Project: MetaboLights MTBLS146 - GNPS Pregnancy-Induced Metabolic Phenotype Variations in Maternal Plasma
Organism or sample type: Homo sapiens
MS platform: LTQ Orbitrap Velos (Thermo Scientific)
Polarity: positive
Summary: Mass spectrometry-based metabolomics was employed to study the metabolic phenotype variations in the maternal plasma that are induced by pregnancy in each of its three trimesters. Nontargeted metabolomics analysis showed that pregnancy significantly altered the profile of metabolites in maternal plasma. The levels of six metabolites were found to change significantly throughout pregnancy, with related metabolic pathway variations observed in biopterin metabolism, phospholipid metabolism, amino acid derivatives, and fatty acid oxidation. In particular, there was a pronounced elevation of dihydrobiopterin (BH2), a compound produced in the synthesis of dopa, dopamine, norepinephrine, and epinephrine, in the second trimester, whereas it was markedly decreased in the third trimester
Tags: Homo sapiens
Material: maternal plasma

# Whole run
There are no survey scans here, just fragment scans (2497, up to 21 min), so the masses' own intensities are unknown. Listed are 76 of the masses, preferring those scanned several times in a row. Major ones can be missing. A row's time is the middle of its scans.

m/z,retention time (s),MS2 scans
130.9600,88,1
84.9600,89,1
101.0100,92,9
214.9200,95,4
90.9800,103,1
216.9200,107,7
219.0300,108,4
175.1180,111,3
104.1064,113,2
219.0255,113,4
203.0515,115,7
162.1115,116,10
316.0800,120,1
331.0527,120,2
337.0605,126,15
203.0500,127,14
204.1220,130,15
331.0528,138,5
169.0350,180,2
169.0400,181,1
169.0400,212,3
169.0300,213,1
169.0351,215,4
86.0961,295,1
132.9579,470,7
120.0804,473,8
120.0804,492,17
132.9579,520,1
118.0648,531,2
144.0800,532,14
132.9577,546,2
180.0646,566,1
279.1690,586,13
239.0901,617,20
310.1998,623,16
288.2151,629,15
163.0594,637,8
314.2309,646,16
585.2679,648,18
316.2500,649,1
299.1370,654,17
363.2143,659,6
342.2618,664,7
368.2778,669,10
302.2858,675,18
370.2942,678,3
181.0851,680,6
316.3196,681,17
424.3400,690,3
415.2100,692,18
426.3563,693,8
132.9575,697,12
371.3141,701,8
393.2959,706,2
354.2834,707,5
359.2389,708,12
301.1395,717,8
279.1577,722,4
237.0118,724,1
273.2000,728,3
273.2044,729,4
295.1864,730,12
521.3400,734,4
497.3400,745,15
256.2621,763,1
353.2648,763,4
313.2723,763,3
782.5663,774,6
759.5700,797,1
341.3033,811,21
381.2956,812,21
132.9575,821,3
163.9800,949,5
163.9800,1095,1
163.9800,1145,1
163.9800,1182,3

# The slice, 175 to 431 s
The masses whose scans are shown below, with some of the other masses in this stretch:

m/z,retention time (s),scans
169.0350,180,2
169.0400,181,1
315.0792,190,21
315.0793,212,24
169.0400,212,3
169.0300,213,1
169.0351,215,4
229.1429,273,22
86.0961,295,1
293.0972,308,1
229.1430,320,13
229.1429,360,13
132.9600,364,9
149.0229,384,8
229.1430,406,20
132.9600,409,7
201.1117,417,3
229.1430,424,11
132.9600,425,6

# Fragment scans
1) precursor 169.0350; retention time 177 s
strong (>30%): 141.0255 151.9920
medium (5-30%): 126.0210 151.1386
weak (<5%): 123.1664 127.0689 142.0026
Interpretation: Ion formula probably C5H5N4O3+. A better scan would help confirm this. Much of the strong signal is not assigned to this ion.

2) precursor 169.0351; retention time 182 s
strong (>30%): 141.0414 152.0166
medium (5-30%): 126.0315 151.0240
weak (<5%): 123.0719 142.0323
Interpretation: [M+H]+ of C5H4N4O3, probably Uric acid, O=c1[nH]c(=O)c2[nH]c(O)nc2[nH]1. A better scan would help confirm this.
Chance of each structure for C5H4N4O3 [M+H]+: 0.76 Uric acid, O=c1[nH]c(=O)c2[nH]c(O)nc2[nH]1; 0.24 something else
Fragment ions: 151.0240 C5H3N4O2+ (H2O lost); 141.0414 C4H5N4O2+ (CO lost)

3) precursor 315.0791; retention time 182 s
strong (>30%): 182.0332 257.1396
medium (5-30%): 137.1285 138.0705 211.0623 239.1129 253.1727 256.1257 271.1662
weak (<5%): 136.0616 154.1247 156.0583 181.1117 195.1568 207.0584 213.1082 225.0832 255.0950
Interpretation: Ion formula probably C10H16N2NaO8+. A better scan would help confirm this. Much of the strong signal is not assigned to this ion.

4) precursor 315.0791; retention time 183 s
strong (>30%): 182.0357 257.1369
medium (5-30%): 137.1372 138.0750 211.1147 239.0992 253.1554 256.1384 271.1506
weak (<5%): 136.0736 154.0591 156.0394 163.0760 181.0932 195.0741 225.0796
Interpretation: Ion formula probably C10H16N2NaO8+. A better scan would help confirm this. Much of the strong signal is not assigned to this ion.

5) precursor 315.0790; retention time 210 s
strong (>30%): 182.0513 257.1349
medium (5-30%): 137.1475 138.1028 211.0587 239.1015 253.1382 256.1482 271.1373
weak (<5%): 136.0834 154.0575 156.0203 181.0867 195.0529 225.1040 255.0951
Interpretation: Ion formula probably C10H16N2NaO8+. A better scan would help confirm this. Much of the strong signal is not assigned to this ion.

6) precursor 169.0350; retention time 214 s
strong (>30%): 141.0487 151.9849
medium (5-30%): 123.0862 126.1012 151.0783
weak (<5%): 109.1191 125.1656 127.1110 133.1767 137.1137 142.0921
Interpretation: Ion formula probably C5H5N4O3+. A better scan would help confirm this. Much of the strong signal is not assigned to this ion.

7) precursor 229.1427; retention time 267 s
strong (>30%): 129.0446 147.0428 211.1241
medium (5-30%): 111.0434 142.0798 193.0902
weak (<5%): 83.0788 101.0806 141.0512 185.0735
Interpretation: Ion formula probably C12H21O4+. A better scan would help confirm this. Much of the strong signal is not assigned to this ion.

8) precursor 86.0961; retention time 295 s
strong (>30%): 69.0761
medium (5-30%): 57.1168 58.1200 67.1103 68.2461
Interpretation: Ion formula probably C5H12N+. A better scan would help confirm this. Much of the strong signal is not assigned to this ion.

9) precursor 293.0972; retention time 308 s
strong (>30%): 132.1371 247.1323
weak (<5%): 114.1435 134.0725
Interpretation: Ion formula probably C10H17N2O8+. This ion alone may not settle the call. Much of the strong signal is not assigned to this ion.

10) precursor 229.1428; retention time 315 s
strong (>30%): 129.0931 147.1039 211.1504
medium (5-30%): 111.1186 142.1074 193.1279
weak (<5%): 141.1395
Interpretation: Ion formula probably C12H21O4+. A better scan would help confirm this. Much of the strong signal is not assigned to this ion.

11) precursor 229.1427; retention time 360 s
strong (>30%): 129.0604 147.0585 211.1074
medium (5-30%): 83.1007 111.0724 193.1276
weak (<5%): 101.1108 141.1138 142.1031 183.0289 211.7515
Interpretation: Ion formula C12H21O4+; adduct and structure open. A better scan would help confirm this. Much of the strong signal is not assigned to this ion.

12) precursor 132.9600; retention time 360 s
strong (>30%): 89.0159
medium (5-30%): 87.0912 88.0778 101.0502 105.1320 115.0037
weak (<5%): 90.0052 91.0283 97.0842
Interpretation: Likely inorganic or metal-containing ion. A better scan would help confirm this.

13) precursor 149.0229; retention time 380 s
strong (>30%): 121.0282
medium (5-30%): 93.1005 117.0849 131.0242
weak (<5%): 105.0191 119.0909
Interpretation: Ion formula probably C8H5O3+.
Fragment ions: 121.0282 C7H5O2+ (CO lost)

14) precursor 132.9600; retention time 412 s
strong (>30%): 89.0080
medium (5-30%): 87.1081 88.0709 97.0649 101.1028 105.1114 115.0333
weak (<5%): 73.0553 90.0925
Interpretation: Likely inorganic or metal-containing ion. A better scan would help confirm this.

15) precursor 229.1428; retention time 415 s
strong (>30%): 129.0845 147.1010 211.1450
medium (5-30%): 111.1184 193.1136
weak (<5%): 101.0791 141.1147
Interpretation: Ion formula probably C12H21O4+. A better scan would help confirm this. Much of the strong signal is not assigned to this ion.

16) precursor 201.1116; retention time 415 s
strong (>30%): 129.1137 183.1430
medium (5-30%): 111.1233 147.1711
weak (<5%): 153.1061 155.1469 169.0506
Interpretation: Ion formula probably C10H17O4+. A better scan would help confirm this. Much of the strong signal is not assigned to this ion.

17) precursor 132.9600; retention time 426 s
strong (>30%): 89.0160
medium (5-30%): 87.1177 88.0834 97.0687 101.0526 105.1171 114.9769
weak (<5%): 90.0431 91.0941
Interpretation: Likely inorganic or metal-containing ion. A better scan would help confirm this.

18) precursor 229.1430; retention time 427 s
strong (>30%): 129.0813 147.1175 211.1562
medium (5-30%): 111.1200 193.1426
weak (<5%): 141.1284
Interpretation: Ion formula C12H21O4+; adduct and structure open. A better scan would help confirm this. Much of the strong signal is not assigned to this ion.

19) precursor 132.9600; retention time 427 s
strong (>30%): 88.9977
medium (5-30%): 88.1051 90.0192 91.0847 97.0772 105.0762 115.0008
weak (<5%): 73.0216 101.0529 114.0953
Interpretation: Likely inorganic or metal-containing ion. A better scan would help confirm this.

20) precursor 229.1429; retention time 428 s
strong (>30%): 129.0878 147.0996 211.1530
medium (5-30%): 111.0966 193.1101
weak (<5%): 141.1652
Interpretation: Ion formula probably C12H21O4+. A better scan would help confirm this. Much of the strong signal is not assigned to this ion.

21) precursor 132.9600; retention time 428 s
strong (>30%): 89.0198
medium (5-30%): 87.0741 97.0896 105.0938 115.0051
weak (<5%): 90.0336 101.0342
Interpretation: Likely inorganic or metal-containing ion. A better scan would help confirm this.

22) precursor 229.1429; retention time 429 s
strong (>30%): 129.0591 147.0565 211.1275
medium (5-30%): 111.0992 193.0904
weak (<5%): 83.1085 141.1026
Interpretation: Ion formula probably C12H21O4+. A better scan would help confirm this. Much of the strong signal is not assigned to this ion.

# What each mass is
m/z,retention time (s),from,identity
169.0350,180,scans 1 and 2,"likely Uric acid, C5H4N4O3 [M+H]+"
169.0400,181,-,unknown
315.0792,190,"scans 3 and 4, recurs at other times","tentatively C10H16N2NaO8+ (the spectrum may be mixed) (perhaps background, or a peak's tail)"
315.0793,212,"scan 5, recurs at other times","tentatively C10H16N2NaO8+ (the spectrum may be mixed) (perhaps background, or a peak's tail)"
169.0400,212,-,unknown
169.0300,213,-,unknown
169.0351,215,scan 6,tentatively C5H5N4O3+ (the spectrum may be mixed)
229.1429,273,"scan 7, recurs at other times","tentatively C12H21O4+ (the spectrum may be mixed) (perhaps background, or a peak's tail)"
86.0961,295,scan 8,tentatively C5H12N+ (the spectrum may be mixed)
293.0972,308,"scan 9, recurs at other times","tentatively C10H17N2O8+ (the spectrum may be mixed) (perhaps background, or a peak's tail)"
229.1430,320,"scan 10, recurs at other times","tentatively C12H21O4+ (the spectrum may be mixed) (perhaps background, or a peak's tail)"
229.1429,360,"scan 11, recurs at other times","probably C12H21O4+ (the spectrum may be mixed) (perhaps background, or a peak's tail)"
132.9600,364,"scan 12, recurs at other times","probably an inorganic or metal-containing ion (perhaps background, or a peak's tail)"
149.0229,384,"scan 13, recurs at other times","tentatively C8H5O3+ (perhaps background, or a peak's tail)"
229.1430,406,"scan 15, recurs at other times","tentatively C12H21O4+ (the spectrum may be mixed) (perhaps background, or a peak's tail)"
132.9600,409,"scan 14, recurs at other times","probably an inorganic or metal-containing ion (perhaps background, or a peak's tail)"
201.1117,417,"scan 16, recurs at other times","tentatively C10H17O4+ (the spectrum may be mixed) (perhaps background, or a peak's tail)"
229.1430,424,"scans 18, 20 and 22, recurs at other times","probably C12H21O4+ (the spectrum may be mixed) (perhaps background, or a peak's tail)"
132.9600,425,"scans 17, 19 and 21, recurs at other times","probably an inorganic or metal-containing ion (perhaps background, or a peak's tail)"